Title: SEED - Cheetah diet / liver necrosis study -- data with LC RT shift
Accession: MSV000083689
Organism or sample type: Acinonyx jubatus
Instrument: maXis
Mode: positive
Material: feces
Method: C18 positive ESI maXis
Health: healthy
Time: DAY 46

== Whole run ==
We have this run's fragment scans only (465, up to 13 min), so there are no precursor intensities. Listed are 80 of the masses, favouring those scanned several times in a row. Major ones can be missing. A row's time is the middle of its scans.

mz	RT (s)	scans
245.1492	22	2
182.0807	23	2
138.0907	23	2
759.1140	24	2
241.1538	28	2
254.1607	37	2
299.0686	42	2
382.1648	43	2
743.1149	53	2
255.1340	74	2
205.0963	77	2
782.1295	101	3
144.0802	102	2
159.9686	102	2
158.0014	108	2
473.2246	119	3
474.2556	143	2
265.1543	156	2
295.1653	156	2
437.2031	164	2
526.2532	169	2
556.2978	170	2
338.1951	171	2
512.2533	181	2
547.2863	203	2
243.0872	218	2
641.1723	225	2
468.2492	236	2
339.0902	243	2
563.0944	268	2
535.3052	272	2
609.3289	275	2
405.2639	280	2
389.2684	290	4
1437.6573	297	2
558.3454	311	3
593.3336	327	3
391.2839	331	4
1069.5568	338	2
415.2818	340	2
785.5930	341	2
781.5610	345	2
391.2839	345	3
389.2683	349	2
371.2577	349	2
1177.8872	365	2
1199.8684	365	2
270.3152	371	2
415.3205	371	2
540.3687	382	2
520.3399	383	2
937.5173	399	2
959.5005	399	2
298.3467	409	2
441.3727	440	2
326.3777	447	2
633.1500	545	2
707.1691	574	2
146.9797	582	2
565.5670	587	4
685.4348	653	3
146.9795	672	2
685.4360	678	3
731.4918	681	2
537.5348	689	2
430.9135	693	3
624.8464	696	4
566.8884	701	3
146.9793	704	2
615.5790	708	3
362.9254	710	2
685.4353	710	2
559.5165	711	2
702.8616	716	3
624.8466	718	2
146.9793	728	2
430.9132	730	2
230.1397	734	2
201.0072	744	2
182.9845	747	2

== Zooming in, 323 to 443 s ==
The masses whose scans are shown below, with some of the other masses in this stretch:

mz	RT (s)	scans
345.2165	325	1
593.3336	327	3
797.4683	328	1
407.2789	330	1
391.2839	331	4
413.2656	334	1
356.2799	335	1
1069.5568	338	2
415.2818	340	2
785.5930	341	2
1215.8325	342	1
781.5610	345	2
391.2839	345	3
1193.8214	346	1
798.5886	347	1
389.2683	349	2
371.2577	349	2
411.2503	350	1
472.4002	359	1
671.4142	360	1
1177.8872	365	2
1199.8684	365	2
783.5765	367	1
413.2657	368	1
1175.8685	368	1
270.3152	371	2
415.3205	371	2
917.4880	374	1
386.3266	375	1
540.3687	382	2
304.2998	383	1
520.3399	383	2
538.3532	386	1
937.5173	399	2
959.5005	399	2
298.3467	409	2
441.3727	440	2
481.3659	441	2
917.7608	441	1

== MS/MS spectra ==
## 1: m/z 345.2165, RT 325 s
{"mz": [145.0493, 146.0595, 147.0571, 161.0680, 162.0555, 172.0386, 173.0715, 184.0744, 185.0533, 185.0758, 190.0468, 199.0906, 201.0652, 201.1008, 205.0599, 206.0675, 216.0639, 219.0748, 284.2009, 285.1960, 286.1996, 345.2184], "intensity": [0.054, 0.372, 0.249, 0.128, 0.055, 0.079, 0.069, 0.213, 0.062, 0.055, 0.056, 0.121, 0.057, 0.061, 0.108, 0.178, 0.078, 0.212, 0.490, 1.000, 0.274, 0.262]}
C20H29N2O3+; most likely C20H28N2O3 as [M+H]+. No structure assigned.
Assigned peaks: m/z 146.0595 C9H8NO+; m/z 172.0386 C10H6NO2+; m/z 201.0652 C11H9N2O2+; m/z 201.1008 C12H13N2O+; m/z 205.0599 C10H9N2O3+; m/z 206.0675 C10H10N2O3+•; m/z 216.0639 C12H10NO3+; m/z 219.0748 C11H11N2O3+; m/z 284.2009 C19H26NO+; m/z 285.1960 C18H25N2O+; m/z 345.2184 precursor

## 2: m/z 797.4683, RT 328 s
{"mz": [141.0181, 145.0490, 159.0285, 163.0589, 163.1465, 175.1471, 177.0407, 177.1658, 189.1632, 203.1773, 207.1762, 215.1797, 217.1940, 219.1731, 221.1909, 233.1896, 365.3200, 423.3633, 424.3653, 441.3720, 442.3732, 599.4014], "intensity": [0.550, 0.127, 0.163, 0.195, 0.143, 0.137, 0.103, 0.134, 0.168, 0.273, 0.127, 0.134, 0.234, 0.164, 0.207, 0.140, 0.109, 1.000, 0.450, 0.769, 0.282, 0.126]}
The ion is C42H69O14+.

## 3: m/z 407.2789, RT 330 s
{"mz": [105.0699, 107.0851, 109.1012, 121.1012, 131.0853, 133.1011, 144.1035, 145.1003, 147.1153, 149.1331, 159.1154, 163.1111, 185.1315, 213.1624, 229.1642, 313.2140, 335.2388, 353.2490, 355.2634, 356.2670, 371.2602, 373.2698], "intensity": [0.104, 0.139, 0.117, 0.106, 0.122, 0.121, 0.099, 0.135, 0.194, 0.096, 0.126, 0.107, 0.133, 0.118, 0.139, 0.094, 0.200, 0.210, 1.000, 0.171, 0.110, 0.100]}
The ion is C24H39O5+.

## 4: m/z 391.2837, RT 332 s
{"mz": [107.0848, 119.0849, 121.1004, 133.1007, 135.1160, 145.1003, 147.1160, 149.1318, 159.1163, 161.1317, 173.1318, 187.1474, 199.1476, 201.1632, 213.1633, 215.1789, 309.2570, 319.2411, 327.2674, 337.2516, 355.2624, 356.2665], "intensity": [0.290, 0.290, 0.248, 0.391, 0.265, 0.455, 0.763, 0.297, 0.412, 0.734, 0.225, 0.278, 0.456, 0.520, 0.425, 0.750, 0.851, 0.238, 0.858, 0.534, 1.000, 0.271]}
[M+H]+ of 12-Ketolithocholic acid (C24H38O4); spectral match. CC(CCC(=O)O)C1CCC2C3CCC4CC(O)CCC4(C)C3CC(=O)C12C. Compound class: Steroids and steroid derivatives.
Assigned peaks: m/z 107.0848 C8H11+; m/z 119.0849 C9H11+; m/z 121.1004 C9H13+; m/z 133.1007 C10H13+; m/z 135.1160 C10H15+; m/z 145.1003 C11H13+; m/z 147.1160 C11H15+; m/z 149.1318 C11H17+; m/z 159.1163 C12H15+; m/z 161.1317 C12H17+; m/z 173.1318 C13H17+; m/z 187.1474 C14H19+; m/z 199.1476 C15H19+; m/z 201.1632 C15H21+; m/z 213.1633 C16H21+; m/z 215.1789 C16H23+; m/z 309.2570 C23H33+; m/z 319.2411 C24H31+; m/z 327.2674 C23H35O+; m/z 337.2516 C24H33O+; m/z 355.2624 C24H35O2+

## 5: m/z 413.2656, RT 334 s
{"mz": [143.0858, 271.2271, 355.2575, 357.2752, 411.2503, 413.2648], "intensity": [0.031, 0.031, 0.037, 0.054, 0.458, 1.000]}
Appears at about the same time as scan 4, and together they fit one molecule, C24H38O4, as [M+H]+ there and [M+Na]+ here. That would make the ion C24H38NaO4+.

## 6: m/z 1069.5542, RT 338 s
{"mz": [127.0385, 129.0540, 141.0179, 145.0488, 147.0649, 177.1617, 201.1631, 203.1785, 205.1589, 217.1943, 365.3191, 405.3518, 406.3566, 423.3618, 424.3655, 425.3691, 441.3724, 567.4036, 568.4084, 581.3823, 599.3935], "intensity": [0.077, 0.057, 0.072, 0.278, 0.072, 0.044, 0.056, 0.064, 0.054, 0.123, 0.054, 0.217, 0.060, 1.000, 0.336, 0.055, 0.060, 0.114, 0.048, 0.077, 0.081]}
[M+H]+ of C54H84O21; probably Soyasaponin bg, CC1=C(O)C(=O)CC(OC2CC(C)(C)CC3C4=CCC5C6(C)CCC(OC7OC(C(=O)O)C(O)C(O)C7OC7OC(CO)C(O)C(O)C7OC7OC(C)C(O)C(O)C7O)C(C)(CO)C6CCC5(C)C4(C)CCC23C)O1 or a near isomer.
Assigned peaks: m/z 127.0385 C6H7O3+; m/z 129.0540 C6H9O3+; m/z 141.0179 C6H5O4+; m/z 145.0488 C6H9O4+; m/z 147.0649 C6H11O4+; m/z 201.1631 C15H21+; m/z 203.1785 C15H23+; m/z 205.1589 C14H21O+; m/z 217.1943 C16H25+; m/z 365.3191 C27H41+; m/z 405.3518 C30H45+; m/z 423.3618 C30H47O+; m/z 441.3724 C30H49O2+; m/z 599.3935 C36H55O7+

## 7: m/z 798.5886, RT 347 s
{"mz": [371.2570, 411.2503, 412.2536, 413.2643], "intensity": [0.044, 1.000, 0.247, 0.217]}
Tentatively CC(CCC(=O)O)C1CCC2C3CC(=O)C4CC(O)CCC4(C)C3CCC12C or a related isomer (C24H38O4, [2M+NH4]+). Another ion of the same compound would help confirm this.
Assigned peaks: m/z 371.2570 C24H35O3+; m/z 411.2503 C26H35O4+

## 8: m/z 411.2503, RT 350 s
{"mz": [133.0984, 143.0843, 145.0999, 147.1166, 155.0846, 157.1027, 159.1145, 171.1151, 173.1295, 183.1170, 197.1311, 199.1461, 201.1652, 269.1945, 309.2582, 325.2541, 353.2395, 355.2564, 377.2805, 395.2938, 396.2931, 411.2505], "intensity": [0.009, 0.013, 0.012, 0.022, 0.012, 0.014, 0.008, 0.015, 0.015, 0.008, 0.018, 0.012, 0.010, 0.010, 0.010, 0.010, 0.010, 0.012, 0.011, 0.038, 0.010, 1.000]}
The ion is C24H36NaO4+.

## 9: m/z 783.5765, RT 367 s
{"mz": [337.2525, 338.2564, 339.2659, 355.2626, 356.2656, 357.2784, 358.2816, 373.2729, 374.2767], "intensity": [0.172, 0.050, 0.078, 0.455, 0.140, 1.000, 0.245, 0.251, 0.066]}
Tentatively CC(CCC(=O)O)C1CCC2C3C(O)CC4CC(OC(=O)CCC(C)C5CCC6C7C(O)CC8CC(O)CCC8(C)C7CC(O)C56C)CCC4(C)C3CCC12C or a related isomer (C48H78O8, [M+H]+).
Assigned peaks: m/z 337.2525 C24H33O+; m/z 339.2659 C24H35O+; m/z 355.2626 C24H35O2+; m/z 357.2784 C24H37O2+; m/z 373.2729 C24H37O3+
Structure candidates for C48H78O8 [M+H]+, most likely first: CC(CCC(=O)O)C1CCC2C3C(O)CC4CC(OC(=O)CCC(C)C5CCC6C7C(O)CC8CC(O)CCC8(C)C7CC(O)C56C)CCC4(C)C3CCC12C: 0.38; CC(CCC(=O)OC1CCC2(C)C(C1)CC(O)C1C2CC(O)C2(C)C(C(C)CCC(=O)O)CCC12)C1CCC2C3CCC4CC(O)CCC4(C)C3CC(O)C12C: 0.10; CC(CCC(=O)OC1CCC2(C)C(C1)CC(O)C1C2CC(O)C2(C)C(C(C)CCC(=O)O)CCC12)C1CCC2C3C(O)CC4CC(O)CCC4(C)C3CCC12C: 0.07; none of these: 0.45

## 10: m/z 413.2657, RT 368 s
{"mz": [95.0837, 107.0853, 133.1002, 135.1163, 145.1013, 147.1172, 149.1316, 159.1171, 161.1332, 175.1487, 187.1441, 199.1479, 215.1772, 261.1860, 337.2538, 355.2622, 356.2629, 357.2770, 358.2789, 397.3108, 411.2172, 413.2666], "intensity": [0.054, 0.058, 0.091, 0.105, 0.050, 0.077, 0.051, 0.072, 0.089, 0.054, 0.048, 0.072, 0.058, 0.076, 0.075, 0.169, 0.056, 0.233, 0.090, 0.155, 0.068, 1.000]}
Tentatively Apocholic acid, CC(CCC(=O)O)C1CCC2=C3CCC4CC(O)CCC4(C)C3CC(O)C21C (C24H38O4, [M+Na]+). This scan alone may not settle the call.
Assigned peaks: m/z 107.0853 C8H11+; m/z 133.1002 C10H13+; m/z 135.1163 C10H15+; m/z 145.1013 C11H13+; m/z 147.1172 C11H15+; m/z 149.1316 C11H17+; m/z 159.1171 C12H15+; m/z 199.1479 C15H19+; m/z 355.2622 C24H35O2+; m/z 413.2666 precursor
Structure candidates for C24H38O4 [M+Na]+, most likely first: Apocholic acid, CC(CCC(=O)O)C1CCC2=C3CCC4CC(O)CCC4(C)C3CC(O)C21C: 0.57; CC(=O)OCCC1(C)C=C2CCC3C(C)(COC(C)=O)CCCC3(C)C2CC1: 0.03; none of these: 0.40

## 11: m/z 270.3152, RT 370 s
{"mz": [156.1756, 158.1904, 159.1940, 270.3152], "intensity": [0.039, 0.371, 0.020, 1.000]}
Likely Dimethyldioctylammonium, CCCCCCCC[N+](C)(C)CCCCCCCC (C18H40N, [M]+). Likely class: Organonitrogen compounds.
Assigned peaks: m/z 158.1904 C10H24N+; m/z 270.3152 precursor
Structure candidates for C18H40N [M]+, most likely first: Dimethyldioctylammonium, CCCCCCCC[N+](C)(C)CCCCCCCC: 0.83; none of these: 0.17

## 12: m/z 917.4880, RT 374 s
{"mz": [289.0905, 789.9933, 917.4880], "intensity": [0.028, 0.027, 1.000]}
Tentative composition C47H74NaO16+. This scan alone may not settle the call.
Assigned peaks: m/z 289.0905 C12H17O8+; m/z 917.4880 precursor

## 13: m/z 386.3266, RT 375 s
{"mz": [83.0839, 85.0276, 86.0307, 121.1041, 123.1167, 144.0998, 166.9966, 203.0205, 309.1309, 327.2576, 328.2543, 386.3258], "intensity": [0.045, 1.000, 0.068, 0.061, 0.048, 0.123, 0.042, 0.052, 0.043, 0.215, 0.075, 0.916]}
The ion is C22H44NO4+. Likely class: Fatty Acyls. This scan alone may not settle the call.
Assigned peaks: m/z 85.0276 C4H5O2+; m/z 123.1167 C9H15+; m/z 386.3258 precursor

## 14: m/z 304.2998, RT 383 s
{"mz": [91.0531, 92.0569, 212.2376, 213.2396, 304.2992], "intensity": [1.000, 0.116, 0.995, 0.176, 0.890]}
The ion is C21H38N+. This scan alone may not settle the call.

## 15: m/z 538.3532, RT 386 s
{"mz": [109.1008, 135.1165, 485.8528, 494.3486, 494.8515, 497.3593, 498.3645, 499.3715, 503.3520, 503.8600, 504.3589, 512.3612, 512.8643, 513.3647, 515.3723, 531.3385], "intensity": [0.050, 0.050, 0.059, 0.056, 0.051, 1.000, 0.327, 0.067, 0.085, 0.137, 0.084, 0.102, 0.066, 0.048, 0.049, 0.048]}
Tentative composition C33H48NO5+. This scan alone may not settle the call. Much of the strong signal is not assigned to this ion.

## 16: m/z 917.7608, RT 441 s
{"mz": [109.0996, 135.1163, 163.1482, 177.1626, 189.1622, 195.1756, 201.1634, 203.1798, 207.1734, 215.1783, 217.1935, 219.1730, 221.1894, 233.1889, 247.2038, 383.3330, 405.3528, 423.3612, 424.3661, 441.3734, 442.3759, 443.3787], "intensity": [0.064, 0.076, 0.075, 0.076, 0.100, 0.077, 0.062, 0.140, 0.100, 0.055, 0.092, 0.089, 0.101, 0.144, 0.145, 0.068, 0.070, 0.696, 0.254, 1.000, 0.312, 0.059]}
The ion is C60H101O6+.

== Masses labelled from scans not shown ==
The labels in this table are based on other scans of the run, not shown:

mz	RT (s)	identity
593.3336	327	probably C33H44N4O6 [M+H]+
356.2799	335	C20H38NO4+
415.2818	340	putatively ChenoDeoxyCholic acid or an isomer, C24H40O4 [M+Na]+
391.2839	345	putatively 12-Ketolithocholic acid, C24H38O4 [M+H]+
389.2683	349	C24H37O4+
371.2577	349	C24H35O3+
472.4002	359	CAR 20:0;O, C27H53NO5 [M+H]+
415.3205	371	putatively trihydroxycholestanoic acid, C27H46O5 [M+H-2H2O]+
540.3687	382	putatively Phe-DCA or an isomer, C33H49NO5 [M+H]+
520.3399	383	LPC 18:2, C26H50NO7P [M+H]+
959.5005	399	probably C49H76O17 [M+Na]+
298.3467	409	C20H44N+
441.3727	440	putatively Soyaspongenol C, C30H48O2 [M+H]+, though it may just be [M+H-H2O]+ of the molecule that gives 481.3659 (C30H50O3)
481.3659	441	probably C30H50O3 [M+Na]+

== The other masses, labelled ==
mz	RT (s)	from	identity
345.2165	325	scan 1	probably C20H28N2O3 [M+H]+
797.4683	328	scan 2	probably C42H69O14+
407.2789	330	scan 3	probably C24H39O5+
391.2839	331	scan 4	putatively 12-Ketolithocholic acid, C24H38O4 [M+H]+
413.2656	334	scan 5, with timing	probably [M+Na]+ of the molecule that gives 391.2839 (putatively 12-Ketolithocholic acid)
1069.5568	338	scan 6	likely Soyasaponin bg or an isomer, C54H84O21 [M+H]+
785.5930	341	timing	probably [2M+H]+ of the molecule that gives 415.2818 (putatively ChenoDeoxyCholic acid or an isomer)
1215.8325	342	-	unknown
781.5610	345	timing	probably [2M+H]+ of the molecule that gives 391.2839 (putatively 12-Ketolithocholic acid)
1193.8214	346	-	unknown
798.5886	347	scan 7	tentatively CC(CCC(=O)O)C1CCC2C3CC(=O)C4CC(O)CCC4(C)C3CCC12C or an isomer, C24H38O4 [2M+NH4]+
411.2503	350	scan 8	probably C24H36NaO4+
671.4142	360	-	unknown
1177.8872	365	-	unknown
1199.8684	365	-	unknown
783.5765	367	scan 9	tentatively CC(CCC(=O)O)C1CCC2C3C(O)CC4CC(OC(=O)CCC(C)C5CCC6C7C(O)CC8CC(O)CCC8(C)C7CC(O)C56C)CCC4(C)C3CCC12C or an isomer, C48H78O8 [M+H]+
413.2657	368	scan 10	tentatively Apocholic acid, C24H38O4 [M+Na]+
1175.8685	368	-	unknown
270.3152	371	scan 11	likely Dimethyldioctylammonium, C18H40N [M]+, usually a lab contaminant
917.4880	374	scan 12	tentatively C47H74NaO16+
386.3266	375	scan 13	probably C22H44NO4+
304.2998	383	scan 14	probably C21H38N+
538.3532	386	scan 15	tentatively C33H48NO5+ (the spectrum may be mixed)
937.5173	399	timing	probably [M+H]+ of the molecule that gives 959.5005 (C49H76O17)
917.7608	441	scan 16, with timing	probably [2M+H]+ of the molecule that gives 481.3659 (C30H50O3)

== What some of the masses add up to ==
- At 331 s, 2 masses probably come from one molecule, putatively 12-Ketolithocholic acid (C24H38O4): 391.2839 [M+H]+ and 413.2656 [M+Na]+.
- At 340 s, 2 masses probably come from one molecule, putatively ChenoDeoxyCholic acid or an isomer (C24H40O4): 415.2818 [M+Na]+ and 785.5930 [2M+H]+.
- At 345 s, 2 masses probably come from one molecule, putatively 12-Ketolithocholic acid (C24H38O4): 391.2839 [M+H]+ and 781.5610 [2M+H]+.
- At 399 s, 2 masses probably come from one molecule, C49H76O17: 959.5005 [M+Na]+ and 937.5173 [M+H]+.
- At 441 s, 2 masses probably come from one molecule, C30H50O3: 481.3659 [M+Na]+ and 917.7608 [2M+H]+.